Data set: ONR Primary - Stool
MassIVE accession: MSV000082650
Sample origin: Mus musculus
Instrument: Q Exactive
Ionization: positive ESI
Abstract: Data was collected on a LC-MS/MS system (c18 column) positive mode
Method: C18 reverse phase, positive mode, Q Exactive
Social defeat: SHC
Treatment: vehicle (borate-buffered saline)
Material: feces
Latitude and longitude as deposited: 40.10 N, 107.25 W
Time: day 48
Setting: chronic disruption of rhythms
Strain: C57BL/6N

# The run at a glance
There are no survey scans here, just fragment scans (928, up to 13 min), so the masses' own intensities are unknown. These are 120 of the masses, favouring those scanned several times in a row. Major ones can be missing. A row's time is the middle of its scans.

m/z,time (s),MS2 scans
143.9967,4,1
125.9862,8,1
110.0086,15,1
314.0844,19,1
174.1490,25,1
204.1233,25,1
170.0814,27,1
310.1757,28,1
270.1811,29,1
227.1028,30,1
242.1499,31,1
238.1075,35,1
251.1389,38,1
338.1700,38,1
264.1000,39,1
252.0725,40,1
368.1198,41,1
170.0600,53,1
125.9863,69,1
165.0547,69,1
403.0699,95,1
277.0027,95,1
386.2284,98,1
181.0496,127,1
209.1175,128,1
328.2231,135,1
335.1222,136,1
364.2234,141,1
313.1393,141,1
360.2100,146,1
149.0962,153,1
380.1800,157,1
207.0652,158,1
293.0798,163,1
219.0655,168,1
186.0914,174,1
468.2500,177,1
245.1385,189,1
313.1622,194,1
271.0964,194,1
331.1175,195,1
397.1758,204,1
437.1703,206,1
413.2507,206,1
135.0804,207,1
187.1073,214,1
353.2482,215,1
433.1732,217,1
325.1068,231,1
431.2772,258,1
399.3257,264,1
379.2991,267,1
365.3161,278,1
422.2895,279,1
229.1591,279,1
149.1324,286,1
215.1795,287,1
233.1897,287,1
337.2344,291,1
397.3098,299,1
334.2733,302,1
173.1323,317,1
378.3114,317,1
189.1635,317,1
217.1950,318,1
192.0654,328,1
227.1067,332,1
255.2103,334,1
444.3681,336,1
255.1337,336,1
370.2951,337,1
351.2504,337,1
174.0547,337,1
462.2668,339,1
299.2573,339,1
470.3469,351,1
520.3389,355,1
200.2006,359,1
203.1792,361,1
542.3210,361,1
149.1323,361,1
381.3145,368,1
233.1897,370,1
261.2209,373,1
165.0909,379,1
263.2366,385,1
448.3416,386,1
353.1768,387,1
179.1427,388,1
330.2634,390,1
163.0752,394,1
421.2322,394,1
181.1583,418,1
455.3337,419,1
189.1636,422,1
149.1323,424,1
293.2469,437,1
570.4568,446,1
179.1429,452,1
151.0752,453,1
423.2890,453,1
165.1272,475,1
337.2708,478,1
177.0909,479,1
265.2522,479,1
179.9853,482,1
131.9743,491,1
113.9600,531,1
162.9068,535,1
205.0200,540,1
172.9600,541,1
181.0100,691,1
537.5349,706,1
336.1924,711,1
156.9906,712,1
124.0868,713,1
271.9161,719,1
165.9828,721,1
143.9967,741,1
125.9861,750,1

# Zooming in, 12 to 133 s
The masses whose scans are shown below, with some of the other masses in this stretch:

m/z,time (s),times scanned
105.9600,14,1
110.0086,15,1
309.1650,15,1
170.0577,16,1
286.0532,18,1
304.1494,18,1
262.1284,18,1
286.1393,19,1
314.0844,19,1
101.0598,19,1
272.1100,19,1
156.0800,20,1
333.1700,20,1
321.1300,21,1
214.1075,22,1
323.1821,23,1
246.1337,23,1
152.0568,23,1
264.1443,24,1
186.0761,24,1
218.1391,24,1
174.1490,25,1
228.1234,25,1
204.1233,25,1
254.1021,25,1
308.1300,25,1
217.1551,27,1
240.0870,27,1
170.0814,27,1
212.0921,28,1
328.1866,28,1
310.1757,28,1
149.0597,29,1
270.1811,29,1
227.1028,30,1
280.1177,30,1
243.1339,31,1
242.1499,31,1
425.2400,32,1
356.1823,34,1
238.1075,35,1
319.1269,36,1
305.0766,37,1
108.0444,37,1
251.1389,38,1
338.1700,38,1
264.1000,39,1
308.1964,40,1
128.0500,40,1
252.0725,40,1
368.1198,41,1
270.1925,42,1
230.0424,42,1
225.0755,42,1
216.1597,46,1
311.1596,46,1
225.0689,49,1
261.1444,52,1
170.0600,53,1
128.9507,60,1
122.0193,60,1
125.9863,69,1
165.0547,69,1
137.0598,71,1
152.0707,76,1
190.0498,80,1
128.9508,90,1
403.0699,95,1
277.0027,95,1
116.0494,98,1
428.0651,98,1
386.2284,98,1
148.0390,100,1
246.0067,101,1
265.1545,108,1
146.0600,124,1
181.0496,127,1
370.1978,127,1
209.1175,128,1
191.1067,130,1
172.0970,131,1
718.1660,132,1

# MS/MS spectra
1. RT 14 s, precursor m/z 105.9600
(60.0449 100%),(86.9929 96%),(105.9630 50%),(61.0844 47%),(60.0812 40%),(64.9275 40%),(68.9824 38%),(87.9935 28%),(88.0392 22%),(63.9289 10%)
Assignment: No annotation.

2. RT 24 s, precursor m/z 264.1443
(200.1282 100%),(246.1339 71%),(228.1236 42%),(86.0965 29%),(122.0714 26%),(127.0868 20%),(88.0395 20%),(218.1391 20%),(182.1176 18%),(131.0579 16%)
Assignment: Ion C11H22NO6+, likely [M+H]+ of C11H21NO6; structure open. (p = 0.95). Class: Carboxylic acids and derivatives.
Peak assignments: 86.0965 C5H12N+ | 88.0395 C3H6NO2+ | 182.1176 C10H16NO2+ | 200.1282 C10H18NO3+ loss of CH2O2 + H2O | 218.1391 C10H20NO4+ loss of CH2O2 | 228.1236 C11H18NO4+ loss of 2 H2O | 246.1339 C11H20NO5+ loss of H2O
Possible structures for C11H21NO6 [M+H]+ (probability): CC(C)CC(NCC(=O)C(O)C(O)CO)C(=O)O 0.19 | CC(C)CC(NCC1(O)OCC(O)C1O)C(=O)O (in silico) 0.06 | not listed 0.75

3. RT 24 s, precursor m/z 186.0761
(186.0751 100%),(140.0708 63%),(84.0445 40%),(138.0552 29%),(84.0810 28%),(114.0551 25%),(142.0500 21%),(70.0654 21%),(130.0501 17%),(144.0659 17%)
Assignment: The ion is C8H12NO4+. (p = 1.00).
Peak assignments: 70.0654 C4H8N+ | 84.0445 C4H6NO+ | 84.0810 C5H10N+ | 114.0551 C5H8NO2+ loss of C3H4O2 | 130.0501 C5H8NO3+ loss of C3H4O | 138.0552 C7H8NO2+ loss of CH4O2 | 140.0708 C7H10NO2+ loss of CH2O2 | 142.0500 C6H8NO3+ loss of C2H4O | 144.0659 C6H10NO3+ loss of C2H2O | 186.0751 C8H12NO4+ (precursor)

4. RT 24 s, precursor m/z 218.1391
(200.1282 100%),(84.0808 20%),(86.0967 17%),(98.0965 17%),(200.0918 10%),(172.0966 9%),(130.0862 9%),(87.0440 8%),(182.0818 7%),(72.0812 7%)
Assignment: The ion is C10H20NO4+. (p = 1.00).
Peak assignments: 72.0812 C4H10N+ | 84.0808 C5H10N+ | 86.0967 C5H12N+ | 87.0440 C4H7O2+ | 98.0965 C6H12N+ | 130.0862 C6H12NO2+ loss of C4H8O2 | 172.0966 C8H14NO3+ loss of C2H6O | 200.1282 C10H18NO3+ loss of H2O

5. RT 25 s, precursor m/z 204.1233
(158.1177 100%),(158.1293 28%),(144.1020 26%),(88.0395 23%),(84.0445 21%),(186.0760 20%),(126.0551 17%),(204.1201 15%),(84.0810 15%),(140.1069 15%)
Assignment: The ion is C9H18NO4+. (p = 1.00). Class: Carboxylic acids and derivatives.
Peak assignments: 84.0445 C4H6NO+ | 84.0810 C5H10N+ | 88.0395 C3H6NO2+ | 126.0551 C6H8NO2+ | 140.1069 C8H14NO+ loss of CH2O2 + H2O | 144.1020 C7H14NO2+ loss of C2H4O2 | 158.1177 C8H16NO2+ loss of CH2O2

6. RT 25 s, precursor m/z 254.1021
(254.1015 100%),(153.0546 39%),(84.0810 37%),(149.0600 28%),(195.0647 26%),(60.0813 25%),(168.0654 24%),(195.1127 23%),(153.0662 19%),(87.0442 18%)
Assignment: The ion is C12H16NO5+. (p = 0.99).
Peak assignments: 60.0813 C3H10N+ | 84.0810 C5H10N+ | 87.0442 C4H7O2+ | 149.0600 C9H9O2+ | 153.0546 C8H9O3+ | 168.0654 C8H10NO3+ loss of C4H6O2 | 195.0647 C10H11O4+ loss of C2H5NO | 254.1015 C12H16NO5+ (precursor)

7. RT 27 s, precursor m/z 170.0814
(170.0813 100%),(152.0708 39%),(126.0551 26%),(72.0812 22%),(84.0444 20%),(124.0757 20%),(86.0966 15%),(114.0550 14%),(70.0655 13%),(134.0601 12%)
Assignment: The ion is C8H12NO3+. (p = 1.00).
Peak assignments: 70.0655 C4H8N+ | 72.0812 C4H10N+ loss of C4H2O3 | 84.0444 C4H6NO+ loss of C4H6O2 | 86.0966 C5H12N+ loss of C3O3 | 114.0550 C5H8NO2+ loss of C3H4O | 124.0757 C7H10NO+ loss of CH2O2 | 126.0551 C6H8NO2+ loss of C2H4O | 134.0601 C8H8NO+ loss of 2 H2O | 152.0708 C8H10NO2+ loss of H2O | 170.0813 C8H12NO3+ (precursor)

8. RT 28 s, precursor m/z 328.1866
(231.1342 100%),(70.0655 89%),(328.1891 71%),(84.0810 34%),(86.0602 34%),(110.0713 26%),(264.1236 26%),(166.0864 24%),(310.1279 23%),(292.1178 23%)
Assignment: Small ions: 110.0713 C5H8N3+, 86.0602 C4H8NO+, 84.0810 C5H10N+, 70.0655 C4H8N+. Often a marker: 110.0713 (histidine immonium), 84.0810 (lysine or pipecolate immonium), 70.0655 (proline immonium); isomers are possible. Formula candidates: C15H26N3O5+, score 0.33.

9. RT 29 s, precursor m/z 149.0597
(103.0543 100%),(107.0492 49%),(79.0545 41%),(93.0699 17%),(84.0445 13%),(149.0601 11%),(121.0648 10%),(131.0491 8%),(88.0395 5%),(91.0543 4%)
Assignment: The ion is C9H9O2+. (p = 1.00).
Peak assignments: 79.0545 C6H7+ loss of C3H2O2 | 91.0543 C7H7+ loss of C2H2O2 | 93.0699 C7H9+ loss of C2O2 | 103.0543 C8H7+ loss of CH2O2 | 107.0492 C7H7O+ loss of C2H2O | 121.0648 C8H9O+ loss of CO | 131.0491 C9H7O+ loss of H2O | 149.0601 C9H9O2+ (precursor)

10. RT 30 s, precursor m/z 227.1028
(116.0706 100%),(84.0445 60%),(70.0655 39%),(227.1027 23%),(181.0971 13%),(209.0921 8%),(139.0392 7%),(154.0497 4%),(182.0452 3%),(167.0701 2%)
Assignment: Neutral formula C10H14N2O4 ([M+H]+); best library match PyroGlu-Pro, SMILES O=C(O)C1CCCN1C(=O)C1CCC(=O)N1. Compound class: Carboxylic acids and derivatives.
Peak assignments: 70.0655 C4H8N+ pyrrolinium (proline/pyrrolidine immonium) | 84.0445 C4H6NO+ | 116.0706 C5H10NO2+ | 139.0392 C7H7O3+ loss of C3H8N2O | 154.0497 C7H8NO3+ loss of C3H7NO | 167.0701 C9H11O3+ loss of CH4N2O | 181.0971 C9H13N2O2+ loss of CH2O2 | 182.0452 C8H8NO4+ loss of C2H7N | 209.0921 C10H13N2O3+ loss of H2O | 227.1027 C10H15N2O4+ (precursor)

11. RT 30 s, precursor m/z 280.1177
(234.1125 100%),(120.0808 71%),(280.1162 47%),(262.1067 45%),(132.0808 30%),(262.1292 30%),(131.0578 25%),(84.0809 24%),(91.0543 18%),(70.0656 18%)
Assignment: The ion is C14H18NO5+. (p = 0.99). Class: Carboxylic acids and derivatives.
Peak assignments: 70.0656 C4H8N+ | 84.0809 C5H10N+ | 91.0543 C7H7+ | 120.0808 C8H10N+ | 132.0808 C9H10N+ | 234.1125 C13H16NO3+ loss of CH2O2 | 262.1067 C14H16NO4+ loss of H2O | 280.1162 C14H18NO5+ (precursor)
Possible structures for C14H19NO6 [M+H-H2O]+ (probability): O=C(O)C(Cc1ccccc1)NCC(=O)C(O)C(O)CO 0.27 | O=C(O)C(Cc1ccccc1)NCC1(O)OCC(O)C1O 0.11 | not listed 0.62

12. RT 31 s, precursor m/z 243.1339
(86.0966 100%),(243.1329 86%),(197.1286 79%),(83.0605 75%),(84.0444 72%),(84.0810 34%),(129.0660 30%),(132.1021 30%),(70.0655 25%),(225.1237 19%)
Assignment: The ion is C11H19N2O4+. (p = 1.00). Class: Carboxylic acids and derivatives.
Peak assignments: 70.0655 C4H8N+ | 83.0605 C4H7N2+ | 84.0444 C4H6NO+ | 84.0810 C5H10N+ | 86.0966 C5H12N+ | 129.0660 C5H9N2O2+ | 132.1021 C6H14NO2+ | 197.1286 C10H17N2O2+ loss of CH2O2 | 225.1237 C11H17N2O3+ loss of H2O | 243.1329 C11H19N2O4+ (precursor)

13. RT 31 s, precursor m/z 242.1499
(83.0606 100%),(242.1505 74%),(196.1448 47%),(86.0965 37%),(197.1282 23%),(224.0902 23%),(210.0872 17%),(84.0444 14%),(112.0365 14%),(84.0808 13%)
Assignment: The ion is C11H20N3O3+. (p = 0.99). Class: Carboxylic acids and derivatives.
Peak assignments: 83.0606 C4H7N2+ | 84.0444 C4H6NO+ | 84.0808 C5H10N+ | 86.0965 C5H12N+ | 196.1448 C10H18N3O+ loss of CH2O2 | 197.1282 C10H17N2O2+ loss of CH3NO | 242.1505 C11H20N3O3+ (precursor)
Possible structures (probability): Gln-Leu, CC(C)CC(NC(=O)C(N)CCC(N)=O)C(=O)O as [M+H-H2O]+ 0.08 | CC(C)CC1NC(=O)C(CCC(N)=O)NC1=O as [M+H]+ 0.06 | Gln-Ile, CCC(C)C(NC(=O)C(N)CCC(N)=O)C(=O)O as [M+H-H2O]+ 0.03 | not listed 0.83

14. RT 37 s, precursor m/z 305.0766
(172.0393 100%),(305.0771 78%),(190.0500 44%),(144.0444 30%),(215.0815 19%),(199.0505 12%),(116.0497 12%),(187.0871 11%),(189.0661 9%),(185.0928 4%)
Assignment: Ion C14H13N2O6+, likely [M+H]+ of C14H12N2O6; structure open. (p = 1.00). Class: Carboxylic acids and derivatives.
Peak assignments: 116.0497 C8H6N+ | 144.0444 C9H6NO+ | 172.0393 C10H6NO2+ | 187.0871 C11H11N2O+ | 189.0661 C10H9N2O2+ | 190.0500 C10H8NO3+ | 199.0505 C11H7N2O2+ | 215.0815 C12H11N2O2+ loss of C2H2O4 | 305.0771 C14H13N2O6+ (precursor)
Possible structures for C14H12N2O6 [M+H]+ (probability): 2-(2-oxo-1,2-dihydroquinoline-4-carboxamido)succinic acid, O=C(O)CC(NC(=O)c1cc(O)nc2ccccc12)C(=O)O 0.18 | not listed 0.82

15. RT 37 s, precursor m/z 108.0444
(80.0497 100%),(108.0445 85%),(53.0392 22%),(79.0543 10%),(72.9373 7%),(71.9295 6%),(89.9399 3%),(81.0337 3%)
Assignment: The ion is C6H6NO+. (p = 1.00).
Peak assignments: 53.0392 C4H5+ loss of C2HNO | 80.0497 C5H6N+ loss of CO | 108.0445 C6H6NO+ (precursor)

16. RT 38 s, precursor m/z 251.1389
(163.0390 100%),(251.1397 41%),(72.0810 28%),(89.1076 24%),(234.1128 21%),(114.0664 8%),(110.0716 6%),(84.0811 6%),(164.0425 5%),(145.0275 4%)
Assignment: C13H18N2O3, [M+H]+: Caffeoyl putrescin or an isomer (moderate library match). NCCCCNC(=O)C=Cc1ccc(O)c(O)c1. Class: Cinnamic acids and derivatives.
Peak assignments: 72.0810 C4H10N+ | 89.1076 C4H13N2+ | 163.0390 C9H7O3+ loss of C4H12N2 | 234.1128 C13H16NO3+ loss of NH3 | 251.1397 C13H19N2O3+ (precursor)

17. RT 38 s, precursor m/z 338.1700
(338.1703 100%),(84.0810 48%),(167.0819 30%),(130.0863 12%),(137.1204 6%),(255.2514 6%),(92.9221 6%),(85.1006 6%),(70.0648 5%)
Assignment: Tentative composition C16H24N3O5+. (p = 0.72).
Peak assignments: 70.0648 C4H8N+ | 84.0810 C5H10N+ | 85.1006 C6H13+ | 130.0863 C6H12NO2+ | 167.0819 C8H11N2O2+ | 338.1703 C16H24N3O5+ (precursor)

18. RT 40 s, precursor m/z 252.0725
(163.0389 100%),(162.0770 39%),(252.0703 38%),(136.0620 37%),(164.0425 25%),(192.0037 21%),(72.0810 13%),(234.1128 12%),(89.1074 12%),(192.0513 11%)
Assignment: Losses from the precursor: C2H4O2 to 192.0513. Small ions: 136.0620 C5H6N5+, 89.1074 C4H13N2+. Often a marker: 136.0620 (protonated adenine); isomers are possible. Formula candidates: C9H10N5O4+, score 0.35.

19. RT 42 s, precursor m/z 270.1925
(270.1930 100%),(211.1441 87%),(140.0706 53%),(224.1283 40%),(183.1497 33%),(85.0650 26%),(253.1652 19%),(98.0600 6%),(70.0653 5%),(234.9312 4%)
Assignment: Ion C12H24N5O2+, likely [M+H]+ of C12H23N5O2; structure open. (p = 0.93). Class: Carboxylic acids and derivatives.
Peak assignments: 70.0653 C4H8N+ | 85.0650 C5H9O+ | 98.0600 C5H8NO+ | 140.0706 C7H10NO2+ | 183.1497 C10H19N2O+ loss of C2H5N3O | 211.1441 C11H19N2O2+ loss of CH5N3 | 253.1652 C12H21N4O2+ loss of NH3 | 270.1930 C12H24N5O2+ (precursor)
Possible structures for C12H23N5O2 [M+H]+ (probability): cyclo(L-Leu-Arg), CC(C)CC1NC(=O)C(CCCNC(=N)N)NC1=O 0.45 | CCC(C)C1NC(=O)C(CCCNC(=N)N)NC1=O (in silico) 0.04 | not listed 0.51

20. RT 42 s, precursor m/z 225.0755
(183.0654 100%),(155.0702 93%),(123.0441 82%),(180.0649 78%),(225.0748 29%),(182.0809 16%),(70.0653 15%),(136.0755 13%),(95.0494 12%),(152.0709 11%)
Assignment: Losses from the precursor: C2H2O to 183.0654. Small ions: 155.0702 C8H11O3+, 152.0709 C8H10NO2+, 123.0441 C7H7O2+, 95.0494 C6H7O+, 70.0653 C4H8N+.

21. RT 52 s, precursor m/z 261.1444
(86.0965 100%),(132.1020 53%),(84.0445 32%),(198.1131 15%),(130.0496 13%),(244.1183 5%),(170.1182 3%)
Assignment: C11H20N2O5, seen as [M+H]+. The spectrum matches gamma-Glutamylleucine, CC(C)CC(N=C(O)CCC(N)C(=O)O)C(=O)O (MSI level 2). No standard was run, so an isomer is possible. (Carboxylic acids and derivatives).
Peak assignments: 84.0445 C4H6NO+ | 86.0965 C5H12N+ | 130.0496 C5H8NO3+ | 132.1020 C6H14NO2+ | 170.1182 C9H16NO2+ loss of C2H5NO3 | 198.1131 C10H16NO3+ loss of CH5NO2 | 244.1183 C11H18NO5+ loss of NH3

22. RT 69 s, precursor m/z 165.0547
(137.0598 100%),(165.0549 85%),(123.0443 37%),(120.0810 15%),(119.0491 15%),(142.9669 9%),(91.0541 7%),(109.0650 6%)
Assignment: Precursor ion composition C9H9O3+; no structure assigned.
Peak assignments: 91.0541 C7H7+ loss of C2H2O3 | 109.0650 C7H9O+ loss of C2O2 | 119.0491 C8H7O+ loss of CH2O2 | 123.0443 C7H7O2+ loss of C2H2O | 137.0598 C8H9O2+ loss of CO | 165.0549 C9H9O3+ (precursor)

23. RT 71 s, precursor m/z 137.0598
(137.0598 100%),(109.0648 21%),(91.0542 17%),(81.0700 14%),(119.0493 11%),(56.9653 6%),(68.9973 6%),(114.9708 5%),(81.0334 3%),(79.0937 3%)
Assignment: The ion is C8H9O2+. May be an in-source fragment. (p = 1.00).
Peak assignments: 68.9973 C3HO2+ loss of C5H8 | 81.0334 C5H5O+ loss of C3H4O | 81.0700 C6H9+ loss of C2O2 | 91.0542 C7H7+ loss of CH2O2 | 109.0648 C7H9O+ loss of CO | 119.0493 C8H7O+ loss of H2O | 137.0598 C8H9O2+ (precursor)

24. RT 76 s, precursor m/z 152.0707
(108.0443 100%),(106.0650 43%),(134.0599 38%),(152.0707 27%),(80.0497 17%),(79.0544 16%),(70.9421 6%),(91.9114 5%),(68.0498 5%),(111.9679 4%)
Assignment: The ion is C8H10NO2+. (p = 1.00).
Peak assignments: 68.0498 C4H6N+ loss of C4H4O2 | 79.0544 C6H7+ loss of C2H3NO2 | 80.0497 C5H6N+ loss of C3H4O2 | 106.0650 C7H8N+ loss of CH2O2 | 108.0443 C6H6NO+ loss of C2H4O | 134.0599 C8H8NO+ loss of H2O | 152.0707 C8H10NO2+ (precursor)
Possible structures for C8H11NO3 [M+H-H2O]+ (probability): 1-(2-hydroxyethyl)-5-(hydroxymethyl)pyrrole-2-carbaldehyde, O=Cc1ccc(CO)n1CCO 0.40 | not listed 0.60

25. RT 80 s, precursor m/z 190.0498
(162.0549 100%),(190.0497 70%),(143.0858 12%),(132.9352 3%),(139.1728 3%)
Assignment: Ion C10H8NO3+, likely [M+H]+ of C10H7NO3; structure open. (p = 0.90).
Peak assignments: 162.0549 C9H8NO2+ loss of CO | 190.0497 C10H8NO3+ (precursor)
Possible structures for C10H7NO3 [M+H]+ (probability): Kynurenic acid, O=C(O)c1cc(=O)c2ccccc2[nH]1 0.41 | (8-hydroxyquinolin-2-yl) formate, O=COc1ccc2cccc(O)c2n1 0.06 | not listed 0.53

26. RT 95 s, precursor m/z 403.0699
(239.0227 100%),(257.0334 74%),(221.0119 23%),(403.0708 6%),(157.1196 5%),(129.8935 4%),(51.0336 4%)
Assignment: Formula candidates: C16H19O10S+, score 0.33; C17H15N4O6S+, score 0.15.

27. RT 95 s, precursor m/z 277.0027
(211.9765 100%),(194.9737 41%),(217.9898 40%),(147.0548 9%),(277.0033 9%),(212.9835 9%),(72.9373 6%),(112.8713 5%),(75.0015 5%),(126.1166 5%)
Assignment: Reads as inorganic or metal-containing ion. (p = 0.80)

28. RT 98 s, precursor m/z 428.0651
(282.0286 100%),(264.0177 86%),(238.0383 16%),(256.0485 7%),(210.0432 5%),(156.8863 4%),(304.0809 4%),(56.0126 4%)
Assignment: Formula candidates: C17H18NO10S+, score 0.63. Assuming C17H18NO10S+: assigned product ions: 304.0809 C15H14NO6+, 282.0286 C8H12NO8S+, 264.0177 C8H10NO7S+, 238.0383 C7H12NO6S+, 210.0432 C6H12NO5S+.

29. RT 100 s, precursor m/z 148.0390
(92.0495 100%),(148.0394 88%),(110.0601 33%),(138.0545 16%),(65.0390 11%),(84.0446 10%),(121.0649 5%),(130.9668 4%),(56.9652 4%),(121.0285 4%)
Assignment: The ion is C8H6NO2+. (p = 1.00).
Peak assignments: 65.0390 C5H5+ loss of C3HNO2 | 92.0495 C6H6N+ loss of C2O2 | 148.0394 C8H6NO2+ (precursor)

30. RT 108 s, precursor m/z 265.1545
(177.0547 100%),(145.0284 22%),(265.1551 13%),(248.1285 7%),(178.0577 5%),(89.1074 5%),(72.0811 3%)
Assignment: Feruloylputrescine, C14H20N2O3, [M+H]+, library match (level 2). SMILES COc1cc(C=CC(=O)NCCCCN)ccc1O. Class: Phenylpropanoids and polyketides > Cinnamic acids and derivatives.
Peak assignments: 72.0811 C4H10N+ | 89.1074 C4H13N2+ | 145.0284 C9H5O2+ | 177.0547 C10H9O3+ feruloyl acylium | 248.1285 C14H18NO3+ loss of NH3 | 265.1551 C14H21N2O3+ (precursor)

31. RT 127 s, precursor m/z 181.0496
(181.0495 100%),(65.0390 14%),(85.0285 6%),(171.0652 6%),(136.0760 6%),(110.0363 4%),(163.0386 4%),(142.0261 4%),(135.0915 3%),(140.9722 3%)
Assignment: Ion C9H9O4+, likely [M+H]+ of C9H8O4; structure open. (p = 0.82).
Peak assignments: 65.0390 C5H5+ | 85.0285 C4H5O2+ loss of C5H4O2 | 110.0363 C6H6O2+• | 142.0261 C6H6O4+• | 163.0386 C9H7O3+ loss of H2O | 181.0495 C9H9O4+ (precursor)
Possible structures for C9H8O4 [M+H]+ (probability): Aspirin, CC(=O)Oc1ccccc1C(=O)O 0.10 | 4-acetoxybenzoic acid, CC(=O)Oc1ccc(C(=O)O)cc1 0.07 | not listed 0.83

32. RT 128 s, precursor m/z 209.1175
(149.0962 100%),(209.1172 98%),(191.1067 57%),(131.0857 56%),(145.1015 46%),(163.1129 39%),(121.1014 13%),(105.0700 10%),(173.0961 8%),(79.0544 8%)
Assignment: [M+H-H2O]+ of C12H18O4; a weak lead is 12-hydroxyjasmonic acid, O=C(O)CC1CCC(=O)C1CC=CCCO or something close to it. (p = 0.63).
Peak assignments: 79.0544 C6H7+ | 105.0700 C8H9+ | 121.1014 C9H13+ loss of C3H4O3 | 131.0857 C10H11+ loss of C2H6O3 | 145.1015 C11H13+ loss of CH2O2 + H2O | 149.0962 C10H13O+ loss of C2H4O2 | 173.0961 C12H13O+ loss of 2 H2O | 191.1067 C12H15O2+ loss of H2O | 209.1172 C12H17O3+ (precursor)
Possible structures for C12H18O4 [M+H-H2O]+ (probability): 12-hydroxyjasmonic acid, O=C(O)CC1CCC(=O)C1CC=CCCO 0.22 | 4'-hydroxyjasmonic acid, CC(O)C=CCC1C(=O)CCC1CC(=O)O 0.06 | not listed 0.72

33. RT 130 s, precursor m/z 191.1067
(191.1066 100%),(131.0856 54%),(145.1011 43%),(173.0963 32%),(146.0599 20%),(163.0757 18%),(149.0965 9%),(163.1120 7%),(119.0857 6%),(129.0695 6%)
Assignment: Appears at about the same time as scan 32, and the two masses fit one molecule, C12H18O4, as [M+H-H2O]+ there and [M+H-2H2O]+ here. The ion is then C12H15O2+.
Peak assignments: 119.0857 C9H11+ loss of C3H4O2 | 129.0695 C10H9+ loss of C2H6O2 | 131.0856 C10H11+ loss of C2H4O2 | 145.1011 C11H13+ loss of CH2O2 | 149.0965 C10H13O+ loss of C2H2O | 163.0757 C10H11O2+ loss of C2H4 | 163.1120 C11H15O+ loss of CO | 173.0963 C12H13O+ loss of H2O | 191.1066 C12H15O2+ (precursor)

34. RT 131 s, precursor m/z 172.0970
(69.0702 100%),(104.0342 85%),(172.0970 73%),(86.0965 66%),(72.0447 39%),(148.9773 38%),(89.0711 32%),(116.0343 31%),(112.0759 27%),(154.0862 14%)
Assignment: The ion is C8H14NO3+. (p = 0.99).
Peak assignments: 69.0702 C5H9+ | 72.0447 C3H6NO+ | 86.0965 C5H12N+ loss of C3H2O3 | 104.0342 C3H6NO3+ loss of C5H8 | 112.0759 C6H10NO+ loss of C2H4O2 | 116.0343 C4H6NO3+ loss of C4H8 | 154.0862 C8H12NO2+ loss of H2O | 172.0970 C8H14NO3+ (precursor)

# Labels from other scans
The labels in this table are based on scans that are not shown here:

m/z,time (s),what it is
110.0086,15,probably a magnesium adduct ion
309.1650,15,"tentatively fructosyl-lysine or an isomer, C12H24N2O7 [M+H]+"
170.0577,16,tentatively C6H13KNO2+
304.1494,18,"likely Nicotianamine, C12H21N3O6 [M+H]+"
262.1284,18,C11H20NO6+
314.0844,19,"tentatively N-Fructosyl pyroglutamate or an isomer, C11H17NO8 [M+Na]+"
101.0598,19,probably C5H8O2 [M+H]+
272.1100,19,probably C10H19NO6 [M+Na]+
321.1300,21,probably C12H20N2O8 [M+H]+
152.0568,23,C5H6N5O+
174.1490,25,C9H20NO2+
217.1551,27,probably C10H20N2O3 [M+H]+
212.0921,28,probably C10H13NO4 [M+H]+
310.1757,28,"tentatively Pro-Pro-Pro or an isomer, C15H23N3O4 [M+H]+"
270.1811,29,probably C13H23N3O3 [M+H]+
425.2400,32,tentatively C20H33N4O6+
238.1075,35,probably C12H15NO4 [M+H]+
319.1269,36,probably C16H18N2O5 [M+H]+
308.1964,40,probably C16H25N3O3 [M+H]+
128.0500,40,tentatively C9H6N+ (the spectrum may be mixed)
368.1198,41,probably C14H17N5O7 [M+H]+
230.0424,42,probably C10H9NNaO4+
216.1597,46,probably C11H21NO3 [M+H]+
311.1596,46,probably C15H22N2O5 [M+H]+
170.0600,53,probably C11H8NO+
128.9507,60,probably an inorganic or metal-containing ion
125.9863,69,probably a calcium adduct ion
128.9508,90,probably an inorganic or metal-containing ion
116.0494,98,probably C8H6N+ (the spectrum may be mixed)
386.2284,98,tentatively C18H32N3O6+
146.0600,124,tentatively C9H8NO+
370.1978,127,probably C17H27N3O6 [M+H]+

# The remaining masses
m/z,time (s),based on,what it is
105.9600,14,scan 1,unknown
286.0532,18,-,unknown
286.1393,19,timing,probably [M+H-H2O]+ of the molecule that gives 304.1494 (likely Nicotianamine)
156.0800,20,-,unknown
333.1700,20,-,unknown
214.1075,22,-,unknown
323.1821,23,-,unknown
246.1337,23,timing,probably [M+H-H2O]+ of the molecule that gives 264.1443 (C11H21NO6)
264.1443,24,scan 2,probably C11H21NO6 [M+H]+
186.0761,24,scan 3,C8H12NO4+
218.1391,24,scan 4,C10H20NO4+
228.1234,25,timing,probably [M+H-2H2O]+ of the molecule that gives 264.1443 (C11H21NO6)
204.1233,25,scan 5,C9H18NO4+
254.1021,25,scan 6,C12H16NO5+
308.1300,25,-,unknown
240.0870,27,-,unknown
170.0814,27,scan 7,C8H12NO3+
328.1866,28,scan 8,unknown
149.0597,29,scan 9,C9H9O2+
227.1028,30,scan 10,"putatively PyroGlu-Pro, C10H14N2O4 [M+H]+"
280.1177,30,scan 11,C14H18NO5+
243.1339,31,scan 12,C11H19N2O4+
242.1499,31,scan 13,C11H20N3O3+
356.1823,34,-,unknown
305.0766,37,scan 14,probably C14H12N2O6 [M+H]+
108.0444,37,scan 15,C6H6NO+
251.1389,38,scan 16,"tentatively Caffeoyl putrescin or an isomer, C13H18N2O3 [M+H]+"
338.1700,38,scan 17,tentatively C16H24N3O5+
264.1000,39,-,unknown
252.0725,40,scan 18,unknown
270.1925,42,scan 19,probably C12H23N5O2 [M+H]+
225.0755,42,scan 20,unknown
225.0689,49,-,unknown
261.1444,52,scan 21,"putatively gamma-Glutamylleucine or an isomer, C11H20N2O5 [M+H]+"
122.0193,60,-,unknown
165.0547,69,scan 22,C9H9O3+
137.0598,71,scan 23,C8H9O2+
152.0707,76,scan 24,C8H10NO2+
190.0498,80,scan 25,probably C10H7NO3 [M+H]+
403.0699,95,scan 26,unknown
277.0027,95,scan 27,probably an inorganic or metal-containing ion
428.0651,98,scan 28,unknown
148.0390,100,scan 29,C8H6NO2+
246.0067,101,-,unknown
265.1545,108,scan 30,"putatively Feruloylputrescine, C14H20N2O3 [M+H]+"
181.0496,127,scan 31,probably C9H8O4 [M+H]+
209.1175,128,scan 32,"tentatively 12-hydroxyjasmonic acid or an isomer, C12H18O4 [M+H-H2O]+"
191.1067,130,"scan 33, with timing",probably [M+H-2H2O]+ of the molecule that gives 209.1175 (tentatively 12-hydroxyjasmonic acid or an isomer)
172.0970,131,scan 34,C8H14NO3+
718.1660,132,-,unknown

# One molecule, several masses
- At 18 s, 2 masses probably come from one molecule, likely Nicotianamine (C12H21N3O6): 304.1494 [M+H]+ and 286.1393 [M+H-H2O]+.
- At 24 s, 3 masses probably come from one molecule, C11H21NO6: 264.1443 [M+H]+, 246.1337 [M+H-H2O]+ and 228.1234 [M+H-2H2O]+.
- At 128 s, 2 masses probably come from one molecule, tentatively 12-hydroxyjasmonic acid or an isomer (C12H18O4): 209.1175 [M+H-H2O]+ and 191.1067 [M+H-2H2O]+.